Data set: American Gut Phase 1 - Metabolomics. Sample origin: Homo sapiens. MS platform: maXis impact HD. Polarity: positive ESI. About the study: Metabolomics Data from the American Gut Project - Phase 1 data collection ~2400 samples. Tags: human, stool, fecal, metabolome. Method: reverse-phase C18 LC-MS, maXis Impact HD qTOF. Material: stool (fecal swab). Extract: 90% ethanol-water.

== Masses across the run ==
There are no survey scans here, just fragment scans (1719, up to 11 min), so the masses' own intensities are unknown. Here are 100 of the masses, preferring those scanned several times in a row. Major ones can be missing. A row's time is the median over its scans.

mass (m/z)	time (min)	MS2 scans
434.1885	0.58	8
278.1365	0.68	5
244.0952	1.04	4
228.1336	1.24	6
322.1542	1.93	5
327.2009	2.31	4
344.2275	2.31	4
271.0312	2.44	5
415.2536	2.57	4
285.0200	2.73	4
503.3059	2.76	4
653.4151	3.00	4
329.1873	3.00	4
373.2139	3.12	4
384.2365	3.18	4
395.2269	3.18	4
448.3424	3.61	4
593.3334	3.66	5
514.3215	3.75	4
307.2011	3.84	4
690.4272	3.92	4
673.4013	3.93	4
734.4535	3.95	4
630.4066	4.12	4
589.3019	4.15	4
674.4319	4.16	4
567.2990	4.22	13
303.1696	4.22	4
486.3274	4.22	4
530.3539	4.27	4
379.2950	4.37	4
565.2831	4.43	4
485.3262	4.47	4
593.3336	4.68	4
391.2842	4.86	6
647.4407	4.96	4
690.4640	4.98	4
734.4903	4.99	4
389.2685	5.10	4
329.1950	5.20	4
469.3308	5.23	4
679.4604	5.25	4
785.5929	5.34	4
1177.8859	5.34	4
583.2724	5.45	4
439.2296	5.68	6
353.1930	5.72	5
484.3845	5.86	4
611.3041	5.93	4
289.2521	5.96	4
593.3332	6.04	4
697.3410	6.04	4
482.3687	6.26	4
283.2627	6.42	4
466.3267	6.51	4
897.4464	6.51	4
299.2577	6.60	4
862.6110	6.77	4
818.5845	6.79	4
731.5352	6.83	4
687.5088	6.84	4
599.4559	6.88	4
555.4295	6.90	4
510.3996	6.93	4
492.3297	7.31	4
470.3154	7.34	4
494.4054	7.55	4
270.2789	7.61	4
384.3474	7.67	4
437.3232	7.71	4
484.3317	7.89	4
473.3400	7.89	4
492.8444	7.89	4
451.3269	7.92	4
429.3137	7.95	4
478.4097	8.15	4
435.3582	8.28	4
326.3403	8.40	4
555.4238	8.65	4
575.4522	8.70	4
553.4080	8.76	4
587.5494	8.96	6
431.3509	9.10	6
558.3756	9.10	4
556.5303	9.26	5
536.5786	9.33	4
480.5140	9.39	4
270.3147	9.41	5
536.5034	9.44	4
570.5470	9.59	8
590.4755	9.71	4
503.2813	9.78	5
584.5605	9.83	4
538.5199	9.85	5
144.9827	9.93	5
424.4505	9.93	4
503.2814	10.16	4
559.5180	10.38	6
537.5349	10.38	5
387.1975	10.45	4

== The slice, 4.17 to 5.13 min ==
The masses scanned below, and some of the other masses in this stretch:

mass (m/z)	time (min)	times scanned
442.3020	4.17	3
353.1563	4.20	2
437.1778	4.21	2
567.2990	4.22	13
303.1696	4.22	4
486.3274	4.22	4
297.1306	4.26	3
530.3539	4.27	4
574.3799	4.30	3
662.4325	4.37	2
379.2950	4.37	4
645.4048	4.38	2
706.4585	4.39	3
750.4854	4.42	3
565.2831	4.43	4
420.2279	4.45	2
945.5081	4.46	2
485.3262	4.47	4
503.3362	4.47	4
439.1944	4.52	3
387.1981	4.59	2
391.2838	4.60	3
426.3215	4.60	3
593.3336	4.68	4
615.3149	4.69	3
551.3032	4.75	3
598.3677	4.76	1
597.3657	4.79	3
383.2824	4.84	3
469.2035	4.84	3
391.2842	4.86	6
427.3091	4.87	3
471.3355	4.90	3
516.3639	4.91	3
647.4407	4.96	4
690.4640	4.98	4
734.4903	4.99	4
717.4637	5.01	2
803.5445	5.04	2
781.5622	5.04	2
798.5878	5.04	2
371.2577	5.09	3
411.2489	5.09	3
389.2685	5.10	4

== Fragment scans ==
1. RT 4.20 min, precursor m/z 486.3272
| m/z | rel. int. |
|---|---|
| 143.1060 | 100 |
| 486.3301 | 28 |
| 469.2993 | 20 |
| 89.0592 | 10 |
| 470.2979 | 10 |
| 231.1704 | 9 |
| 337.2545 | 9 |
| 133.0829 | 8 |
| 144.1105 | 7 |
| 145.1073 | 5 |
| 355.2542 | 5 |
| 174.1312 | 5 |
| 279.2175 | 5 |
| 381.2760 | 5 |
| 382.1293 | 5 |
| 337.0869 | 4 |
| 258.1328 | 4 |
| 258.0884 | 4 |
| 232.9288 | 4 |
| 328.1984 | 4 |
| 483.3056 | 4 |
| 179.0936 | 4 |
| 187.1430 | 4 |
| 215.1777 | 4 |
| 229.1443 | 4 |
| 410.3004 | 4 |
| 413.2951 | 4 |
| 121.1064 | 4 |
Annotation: Tentative composition C22H48NO10+. Another ion of the same compound would help confirm this. Estimated probability 0.80.
Assigned peaks:
  486.3301: C22H48NO10+ (precursor)
  470.2979: C21H44NO10+
  469.2993: C22H45O10+
  279.2175: C14H31O5+
  258.1328: C12H20NO5+
  143.1060: C8H15O2+
  89.0592: C4H9O2+

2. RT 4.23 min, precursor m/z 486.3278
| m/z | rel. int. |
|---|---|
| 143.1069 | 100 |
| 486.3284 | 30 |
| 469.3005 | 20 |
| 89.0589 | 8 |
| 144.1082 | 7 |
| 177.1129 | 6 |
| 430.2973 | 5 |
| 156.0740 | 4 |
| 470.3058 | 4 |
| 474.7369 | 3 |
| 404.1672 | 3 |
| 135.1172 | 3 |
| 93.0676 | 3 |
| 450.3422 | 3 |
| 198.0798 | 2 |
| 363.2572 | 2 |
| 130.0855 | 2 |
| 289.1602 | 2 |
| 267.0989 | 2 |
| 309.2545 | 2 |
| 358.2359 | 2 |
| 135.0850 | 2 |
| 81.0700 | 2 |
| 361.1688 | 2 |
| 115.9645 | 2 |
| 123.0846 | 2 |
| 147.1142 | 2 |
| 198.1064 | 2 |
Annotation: Likely formula C22H44O10 ([M+NH4]+, ion C22H48NO10+). Estimated probability 0.94.
Assigned peaks:
  486.3284: C22H48NO10+ (precursor)
  469.3005: C22H45O10+
  177.1129: C8H17O4+
  143.1069: C8H15O2+
  89.0589: C4H9O2+
Possible structures for C22H44O10 [M+NH4]+ (probability):
  CCCCCC(=O)OCCOCCOCCOCCOCCOCCOCCOCCO, p=0.45
  other, p=0.55

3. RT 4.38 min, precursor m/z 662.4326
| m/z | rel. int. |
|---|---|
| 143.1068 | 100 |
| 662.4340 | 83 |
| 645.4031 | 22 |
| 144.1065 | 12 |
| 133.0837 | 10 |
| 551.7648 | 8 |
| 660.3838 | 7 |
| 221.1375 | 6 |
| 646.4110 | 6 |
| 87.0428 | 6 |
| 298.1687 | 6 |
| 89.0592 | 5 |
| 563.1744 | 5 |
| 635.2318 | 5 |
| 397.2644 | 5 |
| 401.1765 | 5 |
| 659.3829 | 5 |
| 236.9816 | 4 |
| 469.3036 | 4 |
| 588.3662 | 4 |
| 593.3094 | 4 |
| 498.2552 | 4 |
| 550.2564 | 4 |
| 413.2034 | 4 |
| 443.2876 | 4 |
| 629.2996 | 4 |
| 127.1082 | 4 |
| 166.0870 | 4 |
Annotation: Ion formula C30H64NO14+; adduct and structure open. Estimated probability 0.92.
Assigned peaks:
  662.4340: C30H64NO14+ (precursor)
  645.4031: C30H61O14+
  221.1375: C10H21O5+
  143.1068: C8H15O2+
  89.0592: C4H9O2+

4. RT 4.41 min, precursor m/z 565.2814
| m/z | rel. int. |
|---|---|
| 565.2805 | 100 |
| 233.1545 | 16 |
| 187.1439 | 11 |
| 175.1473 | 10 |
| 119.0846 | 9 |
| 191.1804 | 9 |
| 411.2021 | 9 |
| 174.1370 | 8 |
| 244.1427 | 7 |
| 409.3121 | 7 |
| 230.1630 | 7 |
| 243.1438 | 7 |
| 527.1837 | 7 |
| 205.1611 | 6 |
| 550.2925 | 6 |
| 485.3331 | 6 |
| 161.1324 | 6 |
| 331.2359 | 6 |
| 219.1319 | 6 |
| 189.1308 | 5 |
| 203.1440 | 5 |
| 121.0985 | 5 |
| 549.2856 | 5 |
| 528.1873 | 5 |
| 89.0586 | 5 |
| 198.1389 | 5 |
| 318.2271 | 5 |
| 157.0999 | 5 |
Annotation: Tentative composition C30H45O8S+. A better scan would help confirm this.

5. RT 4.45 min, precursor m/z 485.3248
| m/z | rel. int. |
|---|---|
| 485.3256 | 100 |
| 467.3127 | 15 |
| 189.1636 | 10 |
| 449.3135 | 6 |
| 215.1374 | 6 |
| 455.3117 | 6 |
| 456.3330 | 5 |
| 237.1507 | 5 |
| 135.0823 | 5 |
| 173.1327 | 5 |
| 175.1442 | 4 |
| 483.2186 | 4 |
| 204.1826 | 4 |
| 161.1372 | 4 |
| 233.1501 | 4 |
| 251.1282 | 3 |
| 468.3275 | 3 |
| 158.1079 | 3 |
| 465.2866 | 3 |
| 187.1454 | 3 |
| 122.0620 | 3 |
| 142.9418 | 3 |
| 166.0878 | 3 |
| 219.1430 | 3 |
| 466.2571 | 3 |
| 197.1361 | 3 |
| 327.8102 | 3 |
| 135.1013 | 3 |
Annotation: Tentative composition C30H45O5+.

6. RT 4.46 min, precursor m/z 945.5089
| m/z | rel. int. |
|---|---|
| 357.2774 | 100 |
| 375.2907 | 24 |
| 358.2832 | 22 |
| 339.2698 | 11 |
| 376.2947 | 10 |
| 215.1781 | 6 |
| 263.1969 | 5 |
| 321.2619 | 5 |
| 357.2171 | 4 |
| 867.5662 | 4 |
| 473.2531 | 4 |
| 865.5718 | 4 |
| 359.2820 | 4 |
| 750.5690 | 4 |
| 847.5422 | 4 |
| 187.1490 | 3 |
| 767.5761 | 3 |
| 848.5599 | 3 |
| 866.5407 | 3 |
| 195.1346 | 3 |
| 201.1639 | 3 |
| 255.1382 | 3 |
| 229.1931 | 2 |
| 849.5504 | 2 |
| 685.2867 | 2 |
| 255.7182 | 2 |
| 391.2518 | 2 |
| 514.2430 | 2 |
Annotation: Ion formula C48H81O14S2+; adduct and structure open. Estimated probability 0.99.
Assigned peaks:
  357.2774: C24H37O2+
  339.2698: C21H39OS+
  215.1781: C16H23+
Possible structures for C24H40O7S [2M+H]+ (probability):
  Ursodeoxycholic acid 3-sulfate, CC(CCC(=O)O)C1CCC2C3C(O)CC4CC(OS(=O)(=O)O)CCC4(C)C3CCC12C, p=0.13
  CC(CCC(=O)O)C1CCC2C3CCC4CC(OS(=O)(=O)O)CCC4(C)C3CC(O)C12C, p=0.12
  deoxycholic acid 12-sulfate, CC(CCC(=O)O)C1CCC2C3CCC4CC(O)CCC4(C)C3CC(OS(=O)(=O)O)C12C, p=0.06
  Chenodeoxycholic acid sulfate, CC(CCC(=O)O)C1CCC2C3C(OS(=O)(=O)O)CC4CC(O)CCC4(C)C3CCC12C, p=0.04
  other, p=0.65

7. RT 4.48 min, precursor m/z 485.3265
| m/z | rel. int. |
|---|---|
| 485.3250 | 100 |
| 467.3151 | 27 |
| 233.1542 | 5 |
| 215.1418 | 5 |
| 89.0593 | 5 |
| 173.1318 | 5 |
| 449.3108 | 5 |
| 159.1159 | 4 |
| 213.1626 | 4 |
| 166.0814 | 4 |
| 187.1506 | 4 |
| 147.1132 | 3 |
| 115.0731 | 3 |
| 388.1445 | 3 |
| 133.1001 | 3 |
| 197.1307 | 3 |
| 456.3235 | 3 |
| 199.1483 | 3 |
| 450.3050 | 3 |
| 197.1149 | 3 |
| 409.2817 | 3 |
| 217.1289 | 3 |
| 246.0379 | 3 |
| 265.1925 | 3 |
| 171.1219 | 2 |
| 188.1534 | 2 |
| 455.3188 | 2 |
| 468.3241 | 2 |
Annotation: Ion formula C30H45O5+; adduct and structure open. Estimated probability 0.98.
Assigned peaks:
  485.3250: C30H45O5+ (precursor)
  467.3151: C30H43O4+
  456.3235: C29H44O4+•
  233.1542: C15H21O2+
  215.1418: C15H19O+
  213.1626: C16H21+
  199.1483: C15H19+
  173.1318: C13H17+
  159.1159: C12H15+
  133.1001: C10H13+

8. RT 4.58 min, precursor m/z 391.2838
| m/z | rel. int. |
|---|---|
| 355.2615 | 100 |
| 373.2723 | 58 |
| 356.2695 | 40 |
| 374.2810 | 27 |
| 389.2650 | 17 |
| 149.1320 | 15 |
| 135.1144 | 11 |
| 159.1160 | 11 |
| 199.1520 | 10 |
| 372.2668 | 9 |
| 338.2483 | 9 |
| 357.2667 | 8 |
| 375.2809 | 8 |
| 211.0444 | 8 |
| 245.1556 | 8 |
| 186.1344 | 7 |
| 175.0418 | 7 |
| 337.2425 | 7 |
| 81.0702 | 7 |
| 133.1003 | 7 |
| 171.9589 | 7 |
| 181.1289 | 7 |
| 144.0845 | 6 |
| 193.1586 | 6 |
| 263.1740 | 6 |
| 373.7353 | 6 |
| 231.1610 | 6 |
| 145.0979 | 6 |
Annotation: Ion formula C24H39O4+; adduct and structure open. Estimated probability 1.00. Class: Steroids and steroid derivatives. Possibly formed in the source.
Assigned peaks:
  374.2810: C24H38O3+•
  373.2723: C24H37O3+
  356.2695: C24H36O2+•
  355.2615: C24H35O2+
  193.1586: C13H21O+
  159.1160: C12H15+
  149.1320: C11H17+
  133.1003: C10H13+
  81.0702: C6H9+

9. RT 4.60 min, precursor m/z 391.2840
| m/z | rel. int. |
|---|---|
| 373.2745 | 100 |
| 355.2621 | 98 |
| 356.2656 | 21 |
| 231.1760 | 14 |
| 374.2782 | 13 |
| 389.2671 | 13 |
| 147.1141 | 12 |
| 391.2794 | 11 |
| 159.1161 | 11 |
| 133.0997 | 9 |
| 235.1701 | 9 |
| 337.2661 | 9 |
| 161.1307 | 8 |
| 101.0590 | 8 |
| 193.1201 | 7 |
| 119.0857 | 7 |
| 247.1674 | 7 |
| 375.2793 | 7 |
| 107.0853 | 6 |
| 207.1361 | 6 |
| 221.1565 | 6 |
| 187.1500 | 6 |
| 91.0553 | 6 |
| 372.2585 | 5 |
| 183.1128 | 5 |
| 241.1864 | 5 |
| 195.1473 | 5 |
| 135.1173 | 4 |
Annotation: Ion formula C24H39O4+; adduct and structure open. Estimated probability 1.00. Class: Steroids and steroid derivatives. Possibly formed in the source.
Assigned peaks:
  391.2794: C24H39O4+ (precursor)
  373.2745: C24H37O3+
  355.2621: C24H35O2+
  247.1674: C16H23O2+
  235.1701: C15H23O2+
  159.1161: C12H15+
  135.1173: C10H15+
  119.0857: C9H11+
  107.0853: C8H11+
  101.0590: C5H9O2+

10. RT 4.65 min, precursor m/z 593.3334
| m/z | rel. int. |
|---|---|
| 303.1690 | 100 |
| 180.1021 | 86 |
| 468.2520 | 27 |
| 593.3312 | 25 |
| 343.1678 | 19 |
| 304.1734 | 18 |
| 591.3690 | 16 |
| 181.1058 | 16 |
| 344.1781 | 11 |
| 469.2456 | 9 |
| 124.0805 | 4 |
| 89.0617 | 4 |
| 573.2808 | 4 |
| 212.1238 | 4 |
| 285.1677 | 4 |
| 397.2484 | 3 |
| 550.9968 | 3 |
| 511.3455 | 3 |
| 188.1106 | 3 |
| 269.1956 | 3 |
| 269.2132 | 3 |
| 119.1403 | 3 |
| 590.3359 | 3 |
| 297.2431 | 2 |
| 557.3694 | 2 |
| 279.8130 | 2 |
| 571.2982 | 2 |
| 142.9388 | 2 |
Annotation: Likely formula C33H44N4O6 ([M+H]+, ion C33H45N4O6+). Estimated probability 0.95. Class: Tetrapyrroles and derivatives.
Assigned peaks:
  593.3312: C33H45N4O6+ (precursor)
  468.2520: C31H34NO3+
  344.1781: C24H24O2+•
  343.1678: C24H23O2+
  303.1690: C17H23N2O3+
  180.1021: C10H14NO2+
Possible structures for C33H44N4O6 [M+H]+ (probability):
  Urobilinogen, CCC1=C(C)C(Cc2[nH]c(Cc3[nH]c(CC4NC(=O)C(C)=C4CC)c(C)c3CCC(=O)O)c(CCC(=O)O)c2C)NC1=O, p=0.47
  CCC1=C(C)C(Cc2[nH]c(Cc3[nH]c(CC4NC(=O)C(CC)=C4C)c(C)c3CCC(=O)O)c(CCC(=O)O)c2C)NC1=O, p=0.14
  other, p=0.39

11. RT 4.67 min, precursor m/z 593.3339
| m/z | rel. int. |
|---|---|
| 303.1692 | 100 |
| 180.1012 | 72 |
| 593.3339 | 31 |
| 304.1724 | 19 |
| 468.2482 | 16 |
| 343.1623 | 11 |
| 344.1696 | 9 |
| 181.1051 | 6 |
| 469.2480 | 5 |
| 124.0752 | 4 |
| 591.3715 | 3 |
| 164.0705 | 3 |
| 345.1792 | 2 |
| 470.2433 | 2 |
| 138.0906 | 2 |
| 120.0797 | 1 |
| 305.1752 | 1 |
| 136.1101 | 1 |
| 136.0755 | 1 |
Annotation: Likely formula C33H44N4O6 ([M+H]+, ion C33H45N4O6+). Estimated probability 0.99. Class: Tetrapyrroles and derivatives.
Assigned peaks:
  593.3339: C33H45N4O6+ (precursor)
  469.2480: C30H33N2O3+
  468.2482: C26H34N3O5+
  343.1623: C14H23N4O6+
  303.1692: C17H23N2O3+
  180.1012: C10H14NO2+
Possible structures for C33H44N4O6 [M+H]+ (probability):
  Urobilinogen, CCC1=C(C)C(Cc2[nH]c(Cc3[nH]c(CC4NC(=O)C(C)=C4CC)c(C)c3CCC(=O)O)c(CCC(=O)O)c2C)NC1=O, p=0.47
  CCC1=C(C)C(Cc2[nH]c(Cc3[nH]c(CC4NC(=O)C(CC)=C4C)c(C)c3CCC(=O)O)c(CCC(=O)O)c2C)NC1=O, p=0.14
  other, p=0.39

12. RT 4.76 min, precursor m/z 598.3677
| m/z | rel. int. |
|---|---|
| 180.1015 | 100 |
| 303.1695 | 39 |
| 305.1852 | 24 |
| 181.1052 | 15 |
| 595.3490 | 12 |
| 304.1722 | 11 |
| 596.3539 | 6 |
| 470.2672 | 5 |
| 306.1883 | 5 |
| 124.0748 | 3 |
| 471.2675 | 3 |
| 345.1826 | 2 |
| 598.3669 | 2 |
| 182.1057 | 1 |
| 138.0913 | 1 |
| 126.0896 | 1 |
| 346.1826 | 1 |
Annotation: [M+H]+ of C33H48N4O6; best candidate, uncertain: Stercobilinogen, CCC1C(=O)NC(Cc2[nH]c(Cc3[nH]c(CC4NC(=O)C(C)C4CC)c(C)c3CCC(=O)O)c(CCC(=O)O)c2C)C1C. The selected precursor is its M+1 isotope peak. Estimated probability 0.67.

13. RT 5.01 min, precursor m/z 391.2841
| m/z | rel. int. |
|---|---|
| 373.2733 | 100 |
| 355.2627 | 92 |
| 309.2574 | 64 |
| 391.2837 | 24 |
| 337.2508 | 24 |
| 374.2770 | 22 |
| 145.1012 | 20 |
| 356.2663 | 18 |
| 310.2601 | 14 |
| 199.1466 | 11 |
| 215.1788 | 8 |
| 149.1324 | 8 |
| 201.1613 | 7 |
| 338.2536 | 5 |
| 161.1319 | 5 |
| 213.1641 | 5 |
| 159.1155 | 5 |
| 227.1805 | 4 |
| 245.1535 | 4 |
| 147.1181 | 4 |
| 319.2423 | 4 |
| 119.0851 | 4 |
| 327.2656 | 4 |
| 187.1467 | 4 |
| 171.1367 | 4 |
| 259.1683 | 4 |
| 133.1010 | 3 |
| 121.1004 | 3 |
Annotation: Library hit: 12-Ketolithocholic acid; C24H38O4; [M+H]+; C1(=O)CC2C(CCC3CC(O)CCC32C)C2CCC(C(C)CCC(=O)O)C12C. Compound class: Steroids and steroid derivatives.
Assigned peaks:
  391.2837: C24H39O4+ (precursor)
  373.2733: C24H37O3+
  355.2627: C24H35O2+
  337.2508: C24H33O+
  327.2656: C23H35O+
  319.2423: C24H31+
  309.2574: C23H33+
  259.1683: C17H23O2+
  245.1535: C16H21O2+
  215.1788: C16H23+
  213.1641: C16H21+
  199.1466: C15H19+
  161.1319: C12H17+
  149.1324: C11H17+
  145.1012: C11H13+

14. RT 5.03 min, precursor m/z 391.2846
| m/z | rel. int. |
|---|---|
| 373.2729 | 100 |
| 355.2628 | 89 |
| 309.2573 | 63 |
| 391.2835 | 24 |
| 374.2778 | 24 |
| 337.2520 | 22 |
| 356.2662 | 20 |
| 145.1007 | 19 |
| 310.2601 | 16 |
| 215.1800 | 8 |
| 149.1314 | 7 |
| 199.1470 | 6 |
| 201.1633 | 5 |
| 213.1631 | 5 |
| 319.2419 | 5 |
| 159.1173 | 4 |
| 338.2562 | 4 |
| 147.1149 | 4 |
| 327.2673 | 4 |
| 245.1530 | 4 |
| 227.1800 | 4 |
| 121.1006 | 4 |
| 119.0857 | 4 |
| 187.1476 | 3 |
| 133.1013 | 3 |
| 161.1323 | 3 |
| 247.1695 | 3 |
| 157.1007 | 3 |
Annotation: Putatively 12-Ketolithocholic acid (C24H38O4, [M+H]+): CC(CCC(=O)O)C1CCC2C3CCC4CC(O)CCC4(C)C3CC(=O)C12C. Compound class: Steroids and steroid derivatives.
Assigned peaks:
  391.2835: C24H39O4+ (precursor)
  373.2729: C24H37O3+
  355.2628: C24H35O2+
  337.2520: C24H33O+
  327.2673: C23H35O+
  319.2419: C24H31+
  309.2573: C23H33+
  247.1695: C16H23O2+
  245.1530: C16H21O2+
  227.1800: C17H23+
  215.1800: C16H23+
  213.1631: C16H21+
  201.1633: C15H21+
  199.1470: C15H19+
  161.1323: C12H17+
  149.1314: C11H17+
  145.1007: C11H13+

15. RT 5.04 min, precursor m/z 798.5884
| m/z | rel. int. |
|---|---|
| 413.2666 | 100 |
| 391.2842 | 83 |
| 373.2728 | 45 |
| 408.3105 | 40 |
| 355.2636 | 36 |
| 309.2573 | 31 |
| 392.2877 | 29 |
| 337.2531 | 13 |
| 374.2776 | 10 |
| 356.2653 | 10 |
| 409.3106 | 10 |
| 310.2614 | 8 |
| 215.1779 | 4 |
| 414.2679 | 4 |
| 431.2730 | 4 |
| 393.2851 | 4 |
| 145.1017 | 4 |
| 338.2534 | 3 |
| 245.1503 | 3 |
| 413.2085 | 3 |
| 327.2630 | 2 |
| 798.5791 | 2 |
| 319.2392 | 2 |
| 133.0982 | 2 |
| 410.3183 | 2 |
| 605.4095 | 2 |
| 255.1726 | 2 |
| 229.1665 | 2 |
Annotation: Ion formula C48H80NO8+; adduct and structure open. Another ion of the same compound would help confirm this. Estimated probability 0.94.
Assigned peaks:
  798.5791: C48H80NO8+ (precursor)
  413.2666: C26H37O4+
  409.3106: C28H41O2+
  408.3105: C24H42NO4+
  391.2842: C24H39O4+
  373.2728: C24H37O3+
  355.2636: C24H35O2+
  337.2531: C24H33O+
  309.2573: C23H33+

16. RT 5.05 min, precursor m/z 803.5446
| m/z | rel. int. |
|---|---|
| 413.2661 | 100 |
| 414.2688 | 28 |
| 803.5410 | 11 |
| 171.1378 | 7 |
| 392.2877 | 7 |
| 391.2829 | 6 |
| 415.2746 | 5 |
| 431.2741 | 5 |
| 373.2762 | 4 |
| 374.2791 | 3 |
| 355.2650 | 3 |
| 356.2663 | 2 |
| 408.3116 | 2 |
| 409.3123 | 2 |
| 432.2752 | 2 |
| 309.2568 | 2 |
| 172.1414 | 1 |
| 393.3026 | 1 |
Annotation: Ion formula C48H76NaO8+; adduct and structure open. Estimated probability 1.00. Class: Steroids and steroid derivatives.
Assigned peaks:
  803.5410: C48H76NaO8+ (precursor)
  171.1378: C10H19O2+

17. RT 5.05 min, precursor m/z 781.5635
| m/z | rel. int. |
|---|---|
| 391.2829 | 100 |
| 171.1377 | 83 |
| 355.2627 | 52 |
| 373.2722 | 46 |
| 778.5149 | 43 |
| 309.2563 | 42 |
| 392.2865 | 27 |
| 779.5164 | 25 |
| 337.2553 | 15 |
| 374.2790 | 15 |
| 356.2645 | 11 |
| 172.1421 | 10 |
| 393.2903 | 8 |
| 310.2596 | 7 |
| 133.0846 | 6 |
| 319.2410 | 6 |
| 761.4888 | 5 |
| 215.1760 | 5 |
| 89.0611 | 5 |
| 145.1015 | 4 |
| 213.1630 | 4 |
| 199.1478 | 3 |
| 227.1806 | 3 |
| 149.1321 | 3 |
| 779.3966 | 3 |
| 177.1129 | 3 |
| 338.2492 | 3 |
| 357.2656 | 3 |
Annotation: Ion formula C48H77O8+; adduct and structure open. Estimated probability 1.00. Class: Steroids and steroid derivatives.
Assigned peaks:
  391.2829: C24H39O4+
  374.2790: C24H38O3+•
  373.2722: C24H37O3+
  355.2627: C24H35O2+
  319.2410: C24H31+
  309.2563: C23H33+
  213.1630: C16H21+
  171.1377: C10H19O2+
  145.1015: C11H13+

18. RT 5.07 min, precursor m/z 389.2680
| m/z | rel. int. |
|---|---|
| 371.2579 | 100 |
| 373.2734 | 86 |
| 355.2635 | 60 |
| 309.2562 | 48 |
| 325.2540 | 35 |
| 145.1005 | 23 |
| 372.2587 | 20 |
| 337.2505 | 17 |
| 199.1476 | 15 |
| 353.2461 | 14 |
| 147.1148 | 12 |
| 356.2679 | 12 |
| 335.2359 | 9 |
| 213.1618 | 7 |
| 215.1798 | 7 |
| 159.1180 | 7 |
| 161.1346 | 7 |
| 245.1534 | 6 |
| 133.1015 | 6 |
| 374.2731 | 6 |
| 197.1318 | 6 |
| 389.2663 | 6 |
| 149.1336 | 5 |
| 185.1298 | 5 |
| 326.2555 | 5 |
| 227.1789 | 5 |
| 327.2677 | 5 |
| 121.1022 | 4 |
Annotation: Ion formula C24H37O4+; adduct and structure open. Estimated probability 1.00. Class: Steroids and steroid derivatives.
Assigned peaks:
  389.2663: C24H37O4+ (precursor)
  371.2579: C24H35O3+
  353.2461: C24H33O2+
  335.2359: C24H31O+
  327.2677: C23H35O+
  325.2540: C23H33O+
  309.2562: C23H33+
  245.1534: C16H21O2+
  227.1789: C17H23+
  215.1798: C16H23+
  199.1476: C15H19+
  197.1318: C15H17+
  145.1005: C11H13+
  133.1015: C10H13+

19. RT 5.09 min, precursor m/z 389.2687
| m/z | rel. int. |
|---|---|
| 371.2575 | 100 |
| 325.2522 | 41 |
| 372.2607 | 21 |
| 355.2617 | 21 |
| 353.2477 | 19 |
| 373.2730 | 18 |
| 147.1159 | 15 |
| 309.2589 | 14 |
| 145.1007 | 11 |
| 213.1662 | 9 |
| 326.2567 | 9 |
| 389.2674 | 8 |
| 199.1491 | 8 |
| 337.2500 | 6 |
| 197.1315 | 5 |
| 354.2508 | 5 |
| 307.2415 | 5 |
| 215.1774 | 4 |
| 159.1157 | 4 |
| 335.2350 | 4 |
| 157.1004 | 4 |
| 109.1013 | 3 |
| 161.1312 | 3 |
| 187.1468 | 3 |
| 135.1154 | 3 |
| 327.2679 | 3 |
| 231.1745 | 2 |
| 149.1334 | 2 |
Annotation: Ion formula C24H37O4+; adduct and structure open. Estimated probability 1.00.
Assigned peaks:
  389.2674: C24H37O4+ (precursor)
  371.2575: C24H35O3+
  353.2477: C24H33O2+
  325.2522: C23H33O+
  309.2589: C23H33+
  307.2415: C23H31+
  197.1315: C15H17+
  147.1159: C11H15+
  145.1007: C11H13+

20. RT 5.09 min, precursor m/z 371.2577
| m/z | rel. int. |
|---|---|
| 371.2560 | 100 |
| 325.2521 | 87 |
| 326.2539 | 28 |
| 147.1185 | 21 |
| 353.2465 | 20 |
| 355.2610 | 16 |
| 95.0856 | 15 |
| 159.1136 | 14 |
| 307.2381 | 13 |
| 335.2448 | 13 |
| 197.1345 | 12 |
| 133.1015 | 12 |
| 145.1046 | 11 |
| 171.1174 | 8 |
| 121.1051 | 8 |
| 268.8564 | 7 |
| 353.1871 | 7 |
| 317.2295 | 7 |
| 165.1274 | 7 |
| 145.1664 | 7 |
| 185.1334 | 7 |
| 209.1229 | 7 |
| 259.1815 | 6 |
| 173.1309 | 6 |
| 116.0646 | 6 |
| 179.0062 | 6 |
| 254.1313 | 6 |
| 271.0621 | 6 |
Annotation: Ion formula C24H35O3+; adduct and structure open. Possibly formed in the source. Estimated probability 0.99.
Assigned peaks:
  371.2560: C24H35O3+ (precursor)
  353.2465: C24H33O2+
  325.2521: C23H33O+
  171.1174: C13H15+
  165.1274: C11H17O+
  133.1015: C10H13+
  95.0856: C7H11+

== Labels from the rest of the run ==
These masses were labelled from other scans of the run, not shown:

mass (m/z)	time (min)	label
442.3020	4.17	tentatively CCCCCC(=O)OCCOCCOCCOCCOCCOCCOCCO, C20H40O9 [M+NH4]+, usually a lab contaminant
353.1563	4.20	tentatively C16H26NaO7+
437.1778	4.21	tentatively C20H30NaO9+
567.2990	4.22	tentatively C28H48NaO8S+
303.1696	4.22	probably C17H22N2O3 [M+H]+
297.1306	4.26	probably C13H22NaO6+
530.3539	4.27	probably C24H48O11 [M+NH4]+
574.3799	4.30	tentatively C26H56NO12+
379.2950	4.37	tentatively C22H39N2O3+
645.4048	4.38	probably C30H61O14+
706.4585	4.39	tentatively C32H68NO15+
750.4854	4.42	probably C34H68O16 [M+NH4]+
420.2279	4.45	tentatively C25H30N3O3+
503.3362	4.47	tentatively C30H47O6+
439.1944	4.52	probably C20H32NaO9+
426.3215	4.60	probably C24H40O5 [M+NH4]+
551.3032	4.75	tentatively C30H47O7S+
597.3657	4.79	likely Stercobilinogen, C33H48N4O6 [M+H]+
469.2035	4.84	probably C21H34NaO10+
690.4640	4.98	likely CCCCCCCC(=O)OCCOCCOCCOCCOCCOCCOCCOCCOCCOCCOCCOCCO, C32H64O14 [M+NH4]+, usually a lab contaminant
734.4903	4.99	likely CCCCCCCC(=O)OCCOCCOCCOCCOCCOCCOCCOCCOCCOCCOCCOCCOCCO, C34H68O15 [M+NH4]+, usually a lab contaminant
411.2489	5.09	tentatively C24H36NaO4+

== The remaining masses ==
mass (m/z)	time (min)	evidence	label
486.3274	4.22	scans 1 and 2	probably C22H44O10 [M+NH4]+
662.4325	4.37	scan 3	C30H64NO14+
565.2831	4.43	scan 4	tentatively C30H45O8S+
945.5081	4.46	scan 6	C48H81O14S2+
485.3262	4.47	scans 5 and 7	tentatively C30H45O5+
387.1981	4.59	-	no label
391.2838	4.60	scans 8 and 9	C24H39O4+
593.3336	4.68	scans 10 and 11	probably C33H44N4O6 [M+H]+
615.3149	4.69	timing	probably [M+Na]+ of the molecule that gives 593.3336 (C33H44N4O6)
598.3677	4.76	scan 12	perhaps an isotope peak of C33H49N4O6+
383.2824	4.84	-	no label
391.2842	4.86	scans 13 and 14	putatively 12-Ketolithocholic acid, C24H38O4 [M+H]+
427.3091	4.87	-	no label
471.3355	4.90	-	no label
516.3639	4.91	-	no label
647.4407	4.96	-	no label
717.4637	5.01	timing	probably [M+H]+ of the molecule that gives 734.4903 (C34H68O15), usually a lab contaminant
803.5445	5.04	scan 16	C48H76NaO8+
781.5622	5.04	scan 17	C48H77O8+
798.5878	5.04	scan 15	probably C48H80NO8+
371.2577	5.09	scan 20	C24H35O3+
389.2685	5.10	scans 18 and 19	C24H37O4+

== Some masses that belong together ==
- At 4.68 min, 2 masses probably come from one molecule, C33H44N4O6: 593.3336 [M+H]+ and 615.3149 [M+Na]+.
- At 4.99 min, 2 masses probably come from one molecule, likely CCCCCCCC(=O)OCCOCCOCCOCCOCCOCCOCCOCCOCCOCCOCCOCCOCCO (C34H68O15), usually a lab contaminant: 734.4903 [M+NH4]+ and 717.4637 [M+H]+.